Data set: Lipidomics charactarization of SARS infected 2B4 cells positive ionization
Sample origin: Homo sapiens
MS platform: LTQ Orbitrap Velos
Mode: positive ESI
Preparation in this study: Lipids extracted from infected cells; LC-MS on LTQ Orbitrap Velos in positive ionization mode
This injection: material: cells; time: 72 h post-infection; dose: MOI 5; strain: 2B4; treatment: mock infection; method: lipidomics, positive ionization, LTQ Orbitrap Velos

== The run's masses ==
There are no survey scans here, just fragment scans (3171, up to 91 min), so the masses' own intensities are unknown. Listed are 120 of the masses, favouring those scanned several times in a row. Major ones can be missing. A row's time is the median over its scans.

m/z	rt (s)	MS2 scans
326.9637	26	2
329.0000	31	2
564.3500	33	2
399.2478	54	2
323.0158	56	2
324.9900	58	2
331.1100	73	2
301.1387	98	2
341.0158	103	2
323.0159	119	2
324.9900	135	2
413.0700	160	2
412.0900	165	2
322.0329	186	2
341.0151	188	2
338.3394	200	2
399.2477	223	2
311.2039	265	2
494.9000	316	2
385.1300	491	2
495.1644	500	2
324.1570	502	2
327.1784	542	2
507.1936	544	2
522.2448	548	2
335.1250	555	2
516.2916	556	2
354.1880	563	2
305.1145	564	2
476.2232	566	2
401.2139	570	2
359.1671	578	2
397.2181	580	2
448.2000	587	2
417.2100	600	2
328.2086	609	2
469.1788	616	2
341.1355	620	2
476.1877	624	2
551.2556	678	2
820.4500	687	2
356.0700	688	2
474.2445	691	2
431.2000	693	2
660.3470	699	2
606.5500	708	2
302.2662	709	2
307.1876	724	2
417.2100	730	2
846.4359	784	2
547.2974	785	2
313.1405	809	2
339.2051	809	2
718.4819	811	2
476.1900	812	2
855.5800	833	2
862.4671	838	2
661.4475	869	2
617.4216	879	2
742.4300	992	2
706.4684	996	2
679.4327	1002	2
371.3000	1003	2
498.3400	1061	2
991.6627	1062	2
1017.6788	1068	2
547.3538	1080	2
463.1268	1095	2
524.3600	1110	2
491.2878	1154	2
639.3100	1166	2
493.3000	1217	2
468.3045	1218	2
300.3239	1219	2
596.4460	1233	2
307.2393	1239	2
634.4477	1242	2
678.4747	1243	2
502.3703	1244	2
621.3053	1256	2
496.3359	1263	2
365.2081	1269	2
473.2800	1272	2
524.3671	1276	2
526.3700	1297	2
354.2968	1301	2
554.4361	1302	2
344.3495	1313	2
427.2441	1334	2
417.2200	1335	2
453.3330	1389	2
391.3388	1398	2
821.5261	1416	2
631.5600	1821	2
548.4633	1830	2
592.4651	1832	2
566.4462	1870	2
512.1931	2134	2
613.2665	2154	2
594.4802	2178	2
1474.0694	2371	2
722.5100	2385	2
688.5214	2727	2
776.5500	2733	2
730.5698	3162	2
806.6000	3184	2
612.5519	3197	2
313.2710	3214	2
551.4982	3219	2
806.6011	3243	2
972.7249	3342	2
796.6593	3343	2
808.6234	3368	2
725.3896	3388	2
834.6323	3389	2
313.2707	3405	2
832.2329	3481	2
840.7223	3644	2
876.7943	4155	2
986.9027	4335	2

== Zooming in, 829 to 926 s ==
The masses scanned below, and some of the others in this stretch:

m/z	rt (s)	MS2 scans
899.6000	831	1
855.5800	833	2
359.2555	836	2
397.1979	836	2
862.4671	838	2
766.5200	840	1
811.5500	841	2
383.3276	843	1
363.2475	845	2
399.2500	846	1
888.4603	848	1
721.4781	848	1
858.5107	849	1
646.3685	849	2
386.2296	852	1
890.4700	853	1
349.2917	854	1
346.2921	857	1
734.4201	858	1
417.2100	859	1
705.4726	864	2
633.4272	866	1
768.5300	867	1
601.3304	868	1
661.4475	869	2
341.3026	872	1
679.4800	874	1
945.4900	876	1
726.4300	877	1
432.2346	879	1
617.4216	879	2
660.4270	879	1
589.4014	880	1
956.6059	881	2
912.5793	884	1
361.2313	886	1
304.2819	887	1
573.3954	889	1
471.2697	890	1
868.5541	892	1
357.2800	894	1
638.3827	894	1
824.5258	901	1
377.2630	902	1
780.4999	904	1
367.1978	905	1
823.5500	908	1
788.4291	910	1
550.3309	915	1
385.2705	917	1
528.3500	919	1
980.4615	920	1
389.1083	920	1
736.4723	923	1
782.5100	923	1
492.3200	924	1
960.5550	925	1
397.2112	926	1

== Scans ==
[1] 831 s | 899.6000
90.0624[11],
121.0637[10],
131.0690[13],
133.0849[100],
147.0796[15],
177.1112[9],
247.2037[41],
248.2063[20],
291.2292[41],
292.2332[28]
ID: Low-mass fragments fit 133.0849 C6H13O3+, 131.0690 C6H11O3+, 121.0637 C8H9O+.

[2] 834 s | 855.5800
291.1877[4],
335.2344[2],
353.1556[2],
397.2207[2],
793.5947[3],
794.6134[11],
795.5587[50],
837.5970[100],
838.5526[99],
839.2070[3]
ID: Neutral losses: NH3 to 838.5526, C2H4O2 to 795.5587.

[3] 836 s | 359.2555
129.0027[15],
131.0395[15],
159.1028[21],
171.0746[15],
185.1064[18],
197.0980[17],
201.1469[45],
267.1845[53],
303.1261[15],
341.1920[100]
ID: Tentative composition C23H35O3+. Much of the strong signal is not assigned to this ion.

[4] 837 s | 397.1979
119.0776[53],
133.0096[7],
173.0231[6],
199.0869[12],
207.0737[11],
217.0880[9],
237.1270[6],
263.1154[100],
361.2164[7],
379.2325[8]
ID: Composition C24H29O5+; not identified further. A better scan would help confirm this. Much of the strong signal is not assigned to this ion.

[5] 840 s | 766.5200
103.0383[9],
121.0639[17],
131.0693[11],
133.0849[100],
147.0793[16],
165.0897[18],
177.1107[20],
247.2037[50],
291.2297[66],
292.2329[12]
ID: [M+NH4]+ of C39H72O13; a weak lead is CCCCCCCCCc1ccc(OCCOCCOCCOCCOCCOCCOCCOCCOCCOCCOCCOCCO)cc1 or something close to it. Estimated probability 0.53. Class: Phenol ethers.
Chance of each structure for C39H72O13 [M+NH4]+: CCCCCCCCCc1ccc(OCCOCCOCCOCCOCCOCCOCCOCCOCCOCCOCCOCCO)cc1, p=0.20; CCC(C)CCC(CC)c1ccc(OCCOCCOCCOCCOCCOCCOCCOCCOCCOCCOCCOCCO)cc1, p=0.04; CCCCCCC(C)(C)c1ccc(OCCOCCOCCOCCOCCOCCOCCOCCOCCOCCOCCOCCO)cc1, p=0.03; other, p=0.73
Peak assignments: 103.0383: C4H7O3+; 121.0639: C8H9O+; 131.0693: C6H11O3+; 133.0849: C6H13O3+; 147.0793: C10H11O+; 165.0897: C10H13O2+; 177.1107: C8H17O4+; 247.2037: C17H27O+; 291.2297: C19H31O2+

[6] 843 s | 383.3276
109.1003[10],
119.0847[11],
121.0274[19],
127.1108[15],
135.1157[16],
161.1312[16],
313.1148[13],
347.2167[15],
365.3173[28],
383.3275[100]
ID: Composition C27H43O+; not identified further. Estimated probability 0.99.
Peak assignments: 109.1003: C8H13+; 119.0847: C9H11+; 127.1108: C8H15O+; 135.1157: C10H15+; 161.1312: C12H17+; 365.3173: C27H41+ (loss of H2O); 383.3275: C27H43O+ (precursor)

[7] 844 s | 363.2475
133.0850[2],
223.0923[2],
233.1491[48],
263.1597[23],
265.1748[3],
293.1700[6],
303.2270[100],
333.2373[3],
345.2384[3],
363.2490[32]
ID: Formula candidates: C20H36NaO4+ 0.28. Neutral losses: C2H4O2 to 303.2270.

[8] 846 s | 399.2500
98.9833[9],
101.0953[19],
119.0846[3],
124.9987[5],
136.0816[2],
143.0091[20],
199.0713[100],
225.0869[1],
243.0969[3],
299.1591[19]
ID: Likely Tri(butoxyethyl)phosphate, CCCCOCCOP(=O)(OCCOCCCC)OCCOCCCC (C18H39O7P, [M+H]+). Estimated probability 0.78.
Chance of each structure for C18H39O7P [M+H]+: Tri(butoxyethyl)phosphate, CCCCOCCOP(=O)(OCCOCCCC)OCCOCCCC, p=0.78; other, p=0.22
Peak assignments: 98.9833: H4O4P+; 101.0953: C6H13O+ (*CCOCCCC); 124.9987: C2H6O4P+; 143.0091: C2H8O5P+; 199.0713: C6H16O5P+; 299.1591: C12H28O6P+ (*OP(=O)(OCCOCCCC)OCCOCCCC)

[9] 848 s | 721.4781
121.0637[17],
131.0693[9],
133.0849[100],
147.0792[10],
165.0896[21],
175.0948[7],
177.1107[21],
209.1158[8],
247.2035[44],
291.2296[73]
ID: Likely formula C36H65NO12 ([M+NH4]+, ion C36H69N2O12+). Estimated probability 0.76.
Peak assignments: 121.0637: C8H9O+; 131.0693: C6H11O3+; 133.0849: C6H13O3+; 147.0792: C10H11O+; 165.0896: C10H13O2+; 175.0948: C8H15O4+; 177.1107: C8H17O4+; 209.1158: C12H17O3+; 247.2035: C17H27O+; 291.2296: C19H31O2+

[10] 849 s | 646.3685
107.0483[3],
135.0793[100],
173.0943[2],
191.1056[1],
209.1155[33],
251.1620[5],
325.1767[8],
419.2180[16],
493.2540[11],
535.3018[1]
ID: Likely formula C39H48O7 ([M+NH4]+, ion C39H52NO7+). Estimated probability 0.95.
Chance of each structure for C39H48O7 [M+NH4]+: CC(C)OCC(O)COc1ccc(C(C)(C)c2ccc(OCC(O)COc3ccc(C(C)(C)c4ccc(O)cc4)cc3)cc2)cc1 (in silico), p=0.14; CC(C)Oc1ccc(C(C)(C)c2ccc(OCC(O)COc3ccc(C(C)(C)c4ccc(OCC(O)CO)cc4)cc3)cc2)cc1 (in silico), p=0.04; other, p=0.82
Peak assignments: 135.0793: C9H11O+; 209.1155: C12H17O3+; 251.1620: C15H23O3+; 325.1767: C21H25O3+; 419.2180: C27H31O4+; 493.2540: C30H37O6+

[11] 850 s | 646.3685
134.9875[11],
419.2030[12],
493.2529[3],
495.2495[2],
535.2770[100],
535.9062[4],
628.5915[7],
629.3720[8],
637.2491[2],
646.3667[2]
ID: Composition C39H52NO7+; not identified further. A better scan would help confirm this. Much of the strong signal is not assigned to this ion.

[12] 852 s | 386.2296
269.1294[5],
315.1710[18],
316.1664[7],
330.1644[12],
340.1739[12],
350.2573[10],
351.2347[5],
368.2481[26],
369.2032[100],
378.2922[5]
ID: Tentative composition C23H32NO4+. Estimated probability 0.83.
Peak assignments: 269.1294: C21H17+; 315.1710: C23H23O+; 316.1664: C22H22NO+; 369.2032: C23H29O4+ (loss of NH3)

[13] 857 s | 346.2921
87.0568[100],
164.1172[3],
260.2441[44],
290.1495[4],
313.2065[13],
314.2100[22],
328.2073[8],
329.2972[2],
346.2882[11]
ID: Tentative composition C19H40NO4+. A better scan would help confirm this. Much of the strong signal is not assigned to this ion.

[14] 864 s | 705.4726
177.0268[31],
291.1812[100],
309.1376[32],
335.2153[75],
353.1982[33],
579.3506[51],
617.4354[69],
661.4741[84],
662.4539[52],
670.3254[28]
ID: Tentative composition C37H69O12+. A better scan would help confirm this.

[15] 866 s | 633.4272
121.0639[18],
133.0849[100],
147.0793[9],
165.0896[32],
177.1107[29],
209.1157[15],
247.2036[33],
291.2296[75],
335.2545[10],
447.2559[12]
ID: Tentative composition C32H61N2O10+. Estimated probability 0.57.
Chance of each structure for C32H57NO10 [M+NH4]+: CCCCCCCCCc1ccc(OCCOCCOCCOCCOCCOCCOCCOCCOC(N)=O)cc1 (in silico), p=0.18; other, p=0.82
Peak assignments: 121.0639: C8H9O+; 133.0849: C6H13O3+; 147.0793: C10H11O+; 165.0896: C10H13O2+; 177.1107: C8H17O4+; 209.1157: C12H17O3+; 247.2036: C17H27O+; 291.2296: C19H31O2+; 335.2545: C21H35O3+; 447.2559: C22H39O9+

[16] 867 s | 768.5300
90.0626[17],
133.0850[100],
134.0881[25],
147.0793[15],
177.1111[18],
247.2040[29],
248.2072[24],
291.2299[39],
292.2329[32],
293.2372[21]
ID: Low-mass fragments fit 133.0850 C6H13O3+.

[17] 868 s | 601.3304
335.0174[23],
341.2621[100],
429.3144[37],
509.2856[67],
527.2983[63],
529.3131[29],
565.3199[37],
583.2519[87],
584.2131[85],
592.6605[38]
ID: Tentative composition C27H54O12P+. A better scan would help confirm this.

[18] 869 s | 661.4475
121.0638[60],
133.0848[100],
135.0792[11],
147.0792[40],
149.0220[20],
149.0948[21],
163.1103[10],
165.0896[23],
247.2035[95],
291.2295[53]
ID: [M+H]+ of C35H64O11; a weak lead is CCCCCCCCCc1ccc(OCCOCCOCCOCCOCCOCCOCCOCCOCCOCCO)cc1 or something close to it. Estimated probability 0.52.
Chance of each structure for C35H64O11 [M+H]+: CCCCCCCCCc1ccc(OCCOCCOCCOCCOCCOCCOCCOCCOCCOCCO)cc1, p=0.41; CCCCCCCCCc1ccccc1OCCOCCOCCOCCOCCOCCOCCOCCOCCOCCO, p=0.04; other, p=0.55
Peak assignments: 121.0638: C8H9O+; 133.0848: C6H13O3+; 135.0792: C9H11O+; 147.0792: C10H11O+; 149.0220: C8H5O3+; 149.0948: C10H13O+; 163.1103: C11H15O+; 165.0896: C10H13O2+; 247.2035: C17H27O+; 291.2295: C19H31O2+

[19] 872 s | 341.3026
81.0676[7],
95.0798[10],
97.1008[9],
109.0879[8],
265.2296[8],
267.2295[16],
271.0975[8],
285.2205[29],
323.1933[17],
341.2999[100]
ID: Low-mass fragments fit 97.1008 C7H13+.

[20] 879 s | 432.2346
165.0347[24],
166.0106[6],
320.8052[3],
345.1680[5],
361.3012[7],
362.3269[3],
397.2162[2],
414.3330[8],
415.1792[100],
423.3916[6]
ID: Tentative composition C24H34NO6+. A better scan would help confirm this. Much of the strong signal is not assigned to this ion.

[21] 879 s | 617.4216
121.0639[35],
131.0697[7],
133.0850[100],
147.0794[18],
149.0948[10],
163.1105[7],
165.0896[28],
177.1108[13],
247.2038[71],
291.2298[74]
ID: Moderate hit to Nonoxynol-9, O(CCOCCOCCOCCOCCOCCOCCOCCO)CCOc1ccc(CCCCCCCCC)cc1; C33H60O10 as [M+H]+. The formula is firmer than the structure.
Peak assignments: 121.0639: C8H9O+; 133.0850: C6H13O3+; 147.0794: C10H11O+; 149.0948: C10H13O+; 165.0896: C10H13O2+; 177.1108: C8H17O4+; 247.2038: C17H27O+; 291.2298: C19H31O2+

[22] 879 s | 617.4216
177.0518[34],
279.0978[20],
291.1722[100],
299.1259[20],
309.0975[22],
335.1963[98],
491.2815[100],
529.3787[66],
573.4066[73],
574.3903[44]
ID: Composition C33H61O10+; not identified further. A better scan would help confirm this.

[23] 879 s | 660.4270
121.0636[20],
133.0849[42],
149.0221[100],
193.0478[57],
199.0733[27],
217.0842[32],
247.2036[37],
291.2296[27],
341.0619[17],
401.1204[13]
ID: Low-mass fragments fit 133.0849 C6H13O3+, 121.0636 C8H9O+.

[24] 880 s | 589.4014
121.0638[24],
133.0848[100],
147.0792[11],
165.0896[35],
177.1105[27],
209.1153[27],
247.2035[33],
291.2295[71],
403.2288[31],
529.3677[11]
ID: Likely formula C30H53NO9 ([M+NH4]+, ion C30H57N2O9+). Estimated probability 0.80.
Chance of each structure for C30H53NO9 [M+NH4]+: CCCCCCCCCc1ccc(OCCOCCOCCOCCOCCOCCOCCOC(N)=O)cc1 (in silico), p=0.11; other, p=0.89
Peak assignments: 121.0638: C8H9O+; 133.0848: C6H13O3+; 147.0792: C10H11O+; 165.0896: C10H13O2+; 177.1105: C8H17O4+; 209.1153: C12H17O3+; 247.2035: C17H27O+; 291.2295: C19H31O2+; 403.2288: C20H35O8+; 529.3677: C29H53O8+ (loss of CH4N2O)

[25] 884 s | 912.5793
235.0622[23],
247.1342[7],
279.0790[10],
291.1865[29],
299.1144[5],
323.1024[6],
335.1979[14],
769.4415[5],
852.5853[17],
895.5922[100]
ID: Tentative composition C45H86NO17+. A better scan would help confirm this.

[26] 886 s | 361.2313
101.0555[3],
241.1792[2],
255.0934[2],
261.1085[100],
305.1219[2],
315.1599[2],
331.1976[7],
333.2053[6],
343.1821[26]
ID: Tentative composition C20H34NaO4+. Another ion of the same compound would help confirm this. Estimated probability 0.73.
Peak assignments: 261.1085: C13H18NaO4+

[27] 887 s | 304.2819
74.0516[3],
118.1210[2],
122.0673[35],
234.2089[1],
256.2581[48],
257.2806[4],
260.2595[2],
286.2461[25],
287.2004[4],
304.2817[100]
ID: Tentative composition C17H38NO3+. A better scan would help confirm this.

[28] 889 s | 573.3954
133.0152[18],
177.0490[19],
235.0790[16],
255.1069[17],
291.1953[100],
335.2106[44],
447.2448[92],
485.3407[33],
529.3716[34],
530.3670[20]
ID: Tentative composition C31H57O9+. A better scan would help confirm this. Much of the strong signal is not assigned to this ion.

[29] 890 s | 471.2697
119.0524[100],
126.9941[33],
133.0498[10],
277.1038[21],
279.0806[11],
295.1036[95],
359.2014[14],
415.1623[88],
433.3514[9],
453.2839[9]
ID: Tentative composition C28H39O6+. A better scan would help confirm this. Much of the strong signal is not assigned to this ion.

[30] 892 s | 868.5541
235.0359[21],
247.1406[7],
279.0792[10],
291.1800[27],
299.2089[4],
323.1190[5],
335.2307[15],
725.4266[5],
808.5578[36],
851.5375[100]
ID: Composition C43H82NO16+; not identified further. A better scan would help confirm this.

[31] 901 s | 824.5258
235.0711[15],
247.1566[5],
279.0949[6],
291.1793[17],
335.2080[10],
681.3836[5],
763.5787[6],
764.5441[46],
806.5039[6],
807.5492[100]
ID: Tentative composition C41H78NO15+. A better scan would help confirm this. Much of the strong signal is not assigned to this ion.

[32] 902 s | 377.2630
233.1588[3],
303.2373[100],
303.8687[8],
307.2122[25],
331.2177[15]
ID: Tentative composition C21H38NaO4+. A better scan would help confirm this. Much of the strong signal is not assigned to this ion.

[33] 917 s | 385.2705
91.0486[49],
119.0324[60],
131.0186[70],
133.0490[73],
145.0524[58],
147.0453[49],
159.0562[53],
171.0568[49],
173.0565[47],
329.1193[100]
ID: Tentative composition C25H37O3+. A better scan would help confirm this. Much of the strong signal is not assigned to this ion.

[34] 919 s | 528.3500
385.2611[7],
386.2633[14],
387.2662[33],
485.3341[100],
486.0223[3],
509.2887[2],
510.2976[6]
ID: No annotation.

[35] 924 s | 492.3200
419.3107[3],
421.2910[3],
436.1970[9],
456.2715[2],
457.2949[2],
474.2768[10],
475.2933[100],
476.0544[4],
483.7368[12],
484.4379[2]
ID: Formula candidates: C27H46N3O3S+ 0.14; C30H42N3O3+ 0.12. Neutral losses: NH3 to 475.2933.

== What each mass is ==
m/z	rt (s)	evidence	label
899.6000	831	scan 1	unlabelled
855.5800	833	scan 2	unlabelled
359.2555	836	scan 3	tentatively C23H35O3+ (the spectrum may be mixed)
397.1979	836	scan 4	probably C24H29O5+ (the spectrum may be mixed)
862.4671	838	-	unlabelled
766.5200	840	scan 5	tentatively CCCCCCCCCc1ccc(OCCOCCOCCOCCOCCOCCOCCOCCOCCOCCOCCOCCO)cc1 or an isomer, C39H72O13 [M+NH4]+, usually a lab contaminant
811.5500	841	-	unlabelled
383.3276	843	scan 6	C27H43O+
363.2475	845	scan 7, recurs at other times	unlabelled (perhaps background, or a peak's tail)
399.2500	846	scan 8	likely Tri(butoxyethyl)phosphate, C18H39O7P [M+H]+, usually a lab contaminant
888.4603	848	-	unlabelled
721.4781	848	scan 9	probably C36H65NO12 [M+NH4]+
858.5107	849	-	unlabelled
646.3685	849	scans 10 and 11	probably C39H48O7 [M+NH4]+
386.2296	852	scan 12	tentatively C23H32NO4+
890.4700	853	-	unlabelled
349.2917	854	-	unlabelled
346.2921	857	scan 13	tentatively C19H40NO4+ (the spectrum may be mixed)
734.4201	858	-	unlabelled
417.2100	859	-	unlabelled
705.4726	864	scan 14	tentatively C37H69O12+
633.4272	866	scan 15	tentatively C32H61N2O10+
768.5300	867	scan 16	unlabelled
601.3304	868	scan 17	tentatively C27H54O12P+
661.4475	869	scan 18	tentatively CCCCCCCCCc1ccc(OCCOCCOCCOCCOCCOCCOCCOCCOCCOCCO)cc1 or an isomer, C35H64O11 [M+H]+, usually a lab contaminant
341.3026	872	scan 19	unlabelled
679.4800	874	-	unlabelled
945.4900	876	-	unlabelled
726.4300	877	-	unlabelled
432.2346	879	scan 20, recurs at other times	tentatively C24H34NO6+ (the spectrum may be mixed) (perhaps background, or a peak's tail)
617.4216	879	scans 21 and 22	tentatively Nonoxynol-9 or an isomer, C33H60O10 [M+H]+, usually a lab contaminant
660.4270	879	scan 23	unlabelled
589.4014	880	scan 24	probably C30H53NO9 [M+NH4]+
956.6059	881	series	likely a PEG-type polymer or detergent, one of a series 44.026 Da apart in neutral mass
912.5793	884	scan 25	tentatively C45H86NO17+, in a PEG-type series, so probably a contaminant
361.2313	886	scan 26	tentatively C20H34NaO4+
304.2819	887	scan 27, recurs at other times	tentatively C17H38NO3+ (perhaps background, or a peak's tail)
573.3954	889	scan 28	tentatively C31H57O9+ (the spectrum may be mixed)
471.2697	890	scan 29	tentatively C28H39O6+ (the spectrum may be mixed)
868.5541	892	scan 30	probably C43H82NO16+, in a PEG-type series, so probably a contaminant
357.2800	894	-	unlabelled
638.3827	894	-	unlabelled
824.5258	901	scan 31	tentatively C41H78NO15+ (the spectrum may be mixed), in a PEG-type series, so probably a contaminant
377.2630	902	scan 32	tentatively C21H38NaO4+ (the spectrum may be mixed)
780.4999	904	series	likely a PEG-type polymer or detergent, one of a series 44.026 Da apart in neutral mass
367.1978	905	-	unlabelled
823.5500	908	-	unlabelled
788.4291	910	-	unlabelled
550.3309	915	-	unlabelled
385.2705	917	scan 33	tentatively C25H37O3+ (the spectrum may be mixed)
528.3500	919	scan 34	unlabelled
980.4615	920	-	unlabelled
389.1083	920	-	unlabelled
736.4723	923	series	likely a PEG-type polymer or detergent, one of a series 44.026 Da apart in neutral mass
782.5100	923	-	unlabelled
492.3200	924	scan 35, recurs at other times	unlabelled (perhaps background, or a peak's tail)
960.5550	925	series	likely a PEG-type polymer or detergent, one of a series 44.026 Da apart in neutral mass
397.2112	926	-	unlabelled